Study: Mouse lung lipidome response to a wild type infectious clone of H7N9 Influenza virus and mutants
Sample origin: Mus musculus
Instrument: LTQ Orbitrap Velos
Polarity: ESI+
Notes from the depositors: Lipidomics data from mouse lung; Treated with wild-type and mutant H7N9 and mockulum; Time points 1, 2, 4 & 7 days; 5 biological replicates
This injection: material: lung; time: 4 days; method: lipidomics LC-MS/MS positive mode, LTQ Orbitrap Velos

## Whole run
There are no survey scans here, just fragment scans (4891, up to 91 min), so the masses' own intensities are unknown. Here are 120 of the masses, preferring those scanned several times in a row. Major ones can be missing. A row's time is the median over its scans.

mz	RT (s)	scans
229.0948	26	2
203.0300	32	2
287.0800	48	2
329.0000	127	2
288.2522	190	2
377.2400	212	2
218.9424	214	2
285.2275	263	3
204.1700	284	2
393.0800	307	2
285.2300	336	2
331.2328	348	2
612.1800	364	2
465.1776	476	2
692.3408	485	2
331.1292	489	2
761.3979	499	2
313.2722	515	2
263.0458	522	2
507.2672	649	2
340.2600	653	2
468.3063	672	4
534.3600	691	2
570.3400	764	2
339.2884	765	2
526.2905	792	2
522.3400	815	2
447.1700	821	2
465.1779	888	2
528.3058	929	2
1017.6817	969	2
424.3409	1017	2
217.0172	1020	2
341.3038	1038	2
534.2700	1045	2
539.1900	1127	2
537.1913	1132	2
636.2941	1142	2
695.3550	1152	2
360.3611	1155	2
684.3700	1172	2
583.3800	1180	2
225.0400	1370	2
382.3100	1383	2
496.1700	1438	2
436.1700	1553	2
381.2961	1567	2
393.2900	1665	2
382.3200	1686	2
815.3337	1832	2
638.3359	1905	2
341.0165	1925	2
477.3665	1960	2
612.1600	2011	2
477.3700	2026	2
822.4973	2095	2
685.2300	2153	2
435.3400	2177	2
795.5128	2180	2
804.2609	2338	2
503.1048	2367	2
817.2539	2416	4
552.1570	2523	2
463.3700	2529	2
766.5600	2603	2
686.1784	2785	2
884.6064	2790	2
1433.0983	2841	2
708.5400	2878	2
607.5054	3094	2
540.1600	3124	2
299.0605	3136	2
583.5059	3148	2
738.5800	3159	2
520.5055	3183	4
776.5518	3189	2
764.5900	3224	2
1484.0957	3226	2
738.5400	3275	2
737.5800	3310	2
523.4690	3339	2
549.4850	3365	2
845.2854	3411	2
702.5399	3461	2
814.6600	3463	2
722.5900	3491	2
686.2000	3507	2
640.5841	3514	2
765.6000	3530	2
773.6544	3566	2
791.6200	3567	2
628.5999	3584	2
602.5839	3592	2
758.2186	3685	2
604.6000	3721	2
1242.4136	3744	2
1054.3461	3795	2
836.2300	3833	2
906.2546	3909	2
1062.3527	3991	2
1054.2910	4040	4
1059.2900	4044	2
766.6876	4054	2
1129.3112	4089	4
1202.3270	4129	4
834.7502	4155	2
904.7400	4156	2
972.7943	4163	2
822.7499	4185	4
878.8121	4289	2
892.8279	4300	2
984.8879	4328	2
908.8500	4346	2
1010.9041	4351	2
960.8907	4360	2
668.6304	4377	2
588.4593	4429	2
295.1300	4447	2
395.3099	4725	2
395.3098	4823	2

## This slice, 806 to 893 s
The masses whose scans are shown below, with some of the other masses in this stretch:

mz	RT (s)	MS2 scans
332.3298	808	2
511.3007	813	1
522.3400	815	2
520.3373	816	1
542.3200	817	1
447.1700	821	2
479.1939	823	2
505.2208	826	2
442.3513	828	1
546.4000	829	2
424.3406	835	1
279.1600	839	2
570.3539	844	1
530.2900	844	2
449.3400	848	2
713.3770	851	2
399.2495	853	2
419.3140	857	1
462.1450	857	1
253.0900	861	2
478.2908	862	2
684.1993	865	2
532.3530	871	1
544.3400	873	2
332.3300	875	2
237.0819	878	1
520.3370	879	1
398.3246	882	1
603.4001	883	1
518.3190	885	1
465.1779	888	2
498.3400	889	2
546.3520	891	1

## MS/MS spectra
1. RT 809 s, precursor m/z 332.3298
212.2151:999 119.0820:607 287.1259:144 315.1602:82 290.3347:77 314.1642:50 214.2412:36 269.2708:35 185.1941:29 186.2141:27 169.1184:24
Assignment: Composition C23H42N+; not identified further. This scan alone may not settle the call. Some main peaks are unassigned, so the spectrum may be mixed.

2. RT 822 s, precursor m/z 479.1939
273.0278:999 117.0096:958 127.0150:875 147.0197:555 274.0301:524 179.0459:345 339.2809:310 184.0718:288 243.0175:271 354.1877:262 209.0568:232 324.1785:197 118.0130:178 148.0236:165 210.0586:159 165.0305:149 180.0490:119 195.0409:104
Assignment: Best ion formula, uncertain: C21H37O8P2+. This scan alone may not settle the call. (p = 0.72).
Peak formulas, by exact mass:
- m/z 273.0278 C7H15O7P2+
- m/z 243.0175 C6H13O6P2+
- m/z 209.0568 C7H14O5P+
- m/z 195.0409 C6H12O5P+
- m/z 179.0459 C6H12O4P+
- m/z 165.0305 C5H10O4P+
- m/z 147.0197 C5H8O3P+
- m/z 127.0150 C2H8O4P+

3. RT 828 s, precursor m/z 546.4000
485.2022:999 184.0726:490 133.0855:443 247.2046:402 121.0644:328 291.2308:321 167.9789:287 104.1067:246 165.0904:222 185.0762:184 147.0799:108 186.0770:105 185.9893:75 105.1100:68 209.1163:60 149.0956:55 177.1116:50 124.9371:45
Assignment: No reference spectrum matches. Formula: undetermined. By mass alone: 149.0956 C10H13O+, 133.0855 C6H13O3+, 121.0644 C8H9O+, 104.1067 C5H14NO+.

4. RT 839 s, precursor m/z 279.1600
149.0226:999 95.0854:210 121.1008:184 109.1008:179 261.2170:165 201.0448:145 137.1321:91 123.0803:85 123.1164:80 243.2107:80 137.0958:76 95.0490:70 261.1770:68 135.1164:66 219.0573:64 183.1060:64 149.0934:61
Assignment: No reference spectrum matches. Candidate ion formulas, none certain: C13H27O4S+, score 0.15. By mass alone: 137.1321 C10H17+, 137.0958 C9H13O+, 135.1164 C10H15+, 123.1164 C9H15+, 123.0803 C8H11O+, 121.1008 C9H13+, 109.1008 C8H13+, 95.0854 C7H11+, 95.0490 C6H7O+.

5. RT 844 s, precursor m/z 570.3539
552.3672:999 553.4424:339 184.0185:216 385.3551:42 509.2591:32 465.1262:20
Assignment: Best ion formula, uncertain: C30H53NO7P+. This scan alone may not settle the call. Some main peaks are unassigned, so the spectrum may be mixed.

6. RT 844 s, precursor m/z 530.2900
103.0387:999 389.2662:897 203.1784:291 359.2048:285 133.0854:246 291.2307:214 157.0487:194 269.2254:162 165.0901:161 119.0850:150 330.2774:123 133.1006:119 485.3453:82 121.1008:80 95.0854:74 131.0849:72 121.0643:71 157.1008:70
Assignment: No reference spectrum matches. Candidate ion formulas, none certain: C24H45NNaO10+, score 0.14. By mass alone: 157.1008 C12H13+, 133.1006 C10H13+, 133.0854 C6H13O3+, 131.0849 C10H11+, 121.1008 C9H13+, 121.0643 C8H9O+, 119.0850 C9H11+, 103.0387 C4H7O3+, 95.0854 C7H11+.

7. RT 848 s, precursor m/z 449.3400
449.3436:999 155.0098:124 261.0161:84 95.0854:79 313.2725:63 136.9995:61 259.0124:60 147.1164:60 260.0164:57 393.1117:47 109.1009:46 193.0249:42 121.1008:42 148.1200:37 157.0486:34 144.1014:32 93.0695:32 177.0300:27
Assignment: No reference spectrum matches. Formula: undetermined. By mass alone: 147.1164 C11H15+, 144.1014 C7H14NO2+, 121.1008 C9H13+, 109.1009 C8H13+, 95.0854 C7H11+, 93.0695 C7H9+.

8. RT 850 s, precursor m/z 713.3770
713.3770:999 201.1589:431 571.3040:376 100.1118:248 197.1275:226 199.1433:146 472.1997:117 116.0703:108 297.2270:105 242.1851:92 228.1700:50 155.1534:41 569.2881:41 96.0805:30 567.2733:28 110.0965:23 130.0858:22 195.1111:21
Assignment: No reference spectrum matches. Formula: undetermined. By mass alone: 155.1534 C9H19N2+, 130.0858 C6H12NO2+, 116.0703 C5H10NO2+, 110.0965 C7H12N+, 100.1118 C6H14N+, 96.0805 C6H10N+.

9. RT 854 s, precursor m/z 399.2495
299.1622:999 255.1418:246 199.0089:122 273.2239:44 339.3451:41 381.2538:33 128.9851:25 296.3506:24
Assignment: Likely Tri(butoxyethyl)phosphate, CCCCOCCOP(=O)(OCCOCCCC)OCCOCCCC (C18H39O7P, [M+H]+). (p = 0.85). Likely class: Organic phosphoric acids and derivatives. This scan alone may not settle the call.
Ranked candidates for C18H39O7P [M+H]+:
- Tri(butoxyethyl)phosphate, CCCCOCCOP(=O)(OCCOCCCC)OCCOCCCC: 0.85
- something else: 0.15
Peak formulas, by exact mass:
- m/z 299.1622 C12H28O6P+ (*OP(=O)(OCCOCCCC)OCCOCCCC)

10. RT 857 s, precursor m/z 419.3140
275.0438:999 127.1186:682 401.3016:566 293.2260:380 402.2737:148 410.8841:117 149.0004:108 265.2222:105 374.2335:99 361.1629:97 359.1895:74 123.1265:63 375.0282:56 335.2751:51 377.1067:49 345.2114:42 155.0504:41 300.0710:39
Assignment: Best ion formula, uncertain: C26H43O4+. Some main peaks are unassigned, so the spectrum may be mixed.

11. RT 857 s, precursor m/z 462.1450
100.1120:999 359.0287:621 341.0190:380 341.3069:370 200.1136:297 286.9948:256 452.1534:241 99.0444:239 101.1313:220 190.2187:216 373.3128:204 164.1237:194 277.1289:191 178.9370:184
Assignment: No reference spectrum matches. Formula: undetermined. By mass alone: 100.1120 C6H14N+, 99.0444 C5H7O2+.

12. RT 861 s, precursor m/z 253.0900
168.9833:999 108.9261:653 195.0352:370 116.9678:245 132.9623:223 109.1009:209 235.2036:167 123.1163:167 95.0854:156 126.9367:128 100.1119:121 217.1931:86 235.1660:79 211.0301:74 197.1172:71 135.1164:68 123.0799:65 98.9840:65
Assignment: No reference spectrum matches. Formula: undetermined. By mass alone: 135.1164 C10H15+, 123.1163 C9H15+, 123.0799 C8H11O+, 109.1009 C8H13+, 95.0854 C7H11+.

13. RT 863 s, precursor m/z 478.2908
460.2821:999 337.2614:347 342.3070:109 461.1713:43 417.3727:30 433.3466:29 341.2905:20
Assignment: A weak lead: LPE 18:2, C23H44NO7P, [M+H]+. This scan alone may not settle the call. (p = 0.55).
Peak formulas, by exact mass:
- m/z 460.2821 C23H43NO6P+ (loss of H2O)
- m/z 337.2614 C20H35NO3+•

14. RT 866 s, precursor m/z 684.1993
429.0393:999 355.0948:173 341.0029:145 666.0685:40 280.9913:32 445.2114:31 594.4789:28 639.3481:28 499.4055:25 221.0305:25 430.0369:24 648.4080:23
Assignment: Reads as siloxane background ion. This scan alone may not settle the call. (p = 0.93)

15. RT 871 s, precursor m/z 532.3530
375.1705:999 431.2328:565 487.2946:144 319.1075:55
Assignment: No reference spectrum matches. Candidate ion formulas, none certain: C31H51NO4P+, score 0.30. Losses from the precursor: C2H7N to 487.2946.

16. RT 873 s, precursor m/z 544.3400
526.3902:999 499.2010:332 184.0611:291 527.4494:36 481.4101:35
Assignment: Composition C28H51NO7P+; not identified further. This scan alone may not settle the call. Some main peaks are unassigned, so the spectrum may be mixed.

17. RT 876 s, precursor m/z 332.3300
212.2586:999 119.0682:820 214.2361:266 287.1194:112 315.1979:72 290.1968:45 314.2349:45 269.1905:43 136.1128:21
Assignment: Composition C23H42N+; not identified further. This scan alone may not settle the call. Some main peaks are unassigned, so the spectrum may be mixed.

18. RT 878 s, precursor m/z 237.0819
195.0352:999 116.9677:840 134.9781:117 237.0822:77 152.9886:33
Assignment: Reads as inorganic or metal-containing ion. (p = 0.93)

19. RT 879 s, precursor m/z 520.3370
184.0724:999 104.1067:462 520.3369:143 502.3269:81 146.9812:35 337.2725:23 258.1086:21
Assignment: C26H51NO7P+; most likely C26H50NO7P as [M+H]+. No structure assigned. (p = 0.97). Likely class: Glycerophospholipids.
Peak formulas, by exact mass:
- m/z 520.3369 C26H51NO7P+ precursor
- m/z 502.3269 C26H49NO6P+ (loss of H2O)
- m/z 184.0724 C5H15NO4P+
- m/z 104.1067 C5H14NO+

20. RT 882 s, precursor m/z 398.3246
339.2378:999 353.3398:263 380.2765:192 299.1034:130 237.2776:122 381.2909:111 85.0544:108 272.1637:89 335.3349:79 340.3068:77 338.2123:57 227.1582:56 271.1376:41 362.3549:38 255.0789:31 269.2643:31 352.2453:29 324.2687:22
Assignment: Best ion formula, uncertain: C23H44NO4+.

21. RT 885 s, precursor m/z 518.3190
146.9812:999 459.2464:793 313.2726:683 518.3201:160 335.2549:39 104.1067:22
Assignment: C24H50NNaO7P+; most likely C24H50NO7P as [M+Na]+. No structure assigned. (p = 1.00). Likely class: Glycerophospholipids.
Peak formulas, by exact mass:
- m/z 518.3201 C24H50NNaO7P+ precursor
- m/z 459.2464 C21H41NaO7P+ (loss of C3H9N)
- m/z 313.2726 C19H37O3+
- m/z 146.9812 C2H5NaO4P+

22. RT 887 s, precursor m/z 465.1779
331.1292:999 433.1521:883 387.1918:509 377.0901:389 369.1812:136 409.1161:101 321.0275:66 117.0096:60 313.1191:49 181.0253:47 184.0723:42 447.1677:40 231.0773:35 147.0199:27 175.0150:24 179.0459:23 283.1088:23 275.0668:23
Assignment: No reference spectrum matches. Candidate ion formulas, none certain: C20H35O8P2+, score 0.62. The first would be C20H34O8P2 as [M+H]+. Under C20H35O8P2+: peaks explained: 447.1677 C20H33O7P2+, 433.1521 C19H31O7P2+, 409.1161 C16H27O8P2+, 377.0901 C15H23O7P2+, 369.1812 C19H30O5P+, 321.0275 C11H15O7P2+, 313.1191 C15H22O5P+, 181.0253 C5H10O5P+. Losses from the precursor: CH4O to 433.1521, C4H8 to 409.1161.

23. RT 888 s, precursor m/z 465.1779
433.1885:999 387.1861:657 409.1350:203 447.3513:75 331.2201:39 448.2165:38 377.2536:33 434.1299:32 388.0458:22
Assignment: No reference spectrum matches. Candidate ion formulas, none certain: C16H33O15+, score 0.20.

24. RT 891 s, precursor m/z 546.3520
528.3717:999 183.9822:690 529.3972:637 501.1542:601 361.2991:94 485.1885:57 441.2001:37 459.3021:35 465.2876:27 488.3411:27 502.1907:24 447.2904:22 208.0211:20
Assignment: Best ion formula, uncertain: C28H53NO7P+. This scan alone may not settle the call. Some main peaks are unassigned, so the spectrum may be mixed.

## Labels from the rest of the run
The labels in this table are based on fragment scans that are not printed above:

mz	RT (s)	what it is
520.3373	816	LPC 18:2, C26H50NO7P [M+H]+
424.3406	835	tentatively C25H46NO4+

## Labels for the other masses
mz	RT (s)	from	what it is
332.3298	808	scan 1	probably C23H42N+ (the spectrum may be mixed)
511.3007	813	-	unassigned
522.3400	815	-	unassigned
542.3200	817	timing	probably [M+Na]+ of the molecule that gives 520.3373 (LPC 18:2)
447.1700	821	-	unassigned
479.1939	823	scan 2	tentatively C21H37O8P2+
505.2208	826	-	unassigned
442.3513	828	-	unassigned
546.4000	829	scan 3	unassigned
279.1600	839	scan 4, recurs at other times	unassigned (perhaps background, or a peak's tail)
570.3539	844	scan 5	tentatively C30H53NO7P+ (the spectrum may be mixed)
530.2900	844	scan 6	unassigned
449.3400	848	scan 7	unassigned
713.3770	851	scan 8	unassigned
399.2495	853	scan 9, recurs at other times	likely Tri(butoxyethyl)phosphate, C18H39O7P [M+H]+, usually a lab contaminant (perhaps background, or a peak's tail)
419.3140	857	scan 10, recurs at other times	tentatively C26H43O4+ (the spectrum may be mixed) (perhaps background, or a peak's tail)
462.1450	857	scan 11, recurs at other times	unassigned (perhaps background, or a peak's tail)
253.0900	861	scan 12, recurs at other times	unassigned (perhaps background, or a peak's tail)
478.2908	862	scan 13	tentatively LPE 18:2, C23H44NO7P [M+H]+
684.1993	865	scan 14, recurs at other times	probably a siloxane background ion (perhaps background, or a peak's tail)
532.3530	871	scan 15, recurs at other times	unassigned (perhaps background, or a peak's tail)
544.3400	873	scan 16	probably C28H51NO7P+ (the spectrum may be mixed)
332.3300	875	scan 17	probably C23H42N+ (the spectrum may be mixed)
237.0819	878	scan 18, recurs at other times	probably an inorganic or metal-containing ion (perhaps background, or a peak's tail)
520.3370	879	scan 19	probably C26H50NO7P [M+H]+
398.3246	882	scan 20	tentatively C23H44NO4+
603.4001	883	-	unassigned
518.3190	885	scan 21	probably C24H50NO7P [M+Na]+
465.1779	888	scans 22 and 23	unassigned
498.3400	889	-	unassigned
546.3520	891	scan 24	tentatively C28H53NO7P+ (the spectrum may be mixed)

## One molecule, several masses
- At 816 s, 2 masses probably come from one molecule, LPC 18:2 (C26H50NO7P): 520.3373 [M+H]+ and 542.3200 [M+Na]+.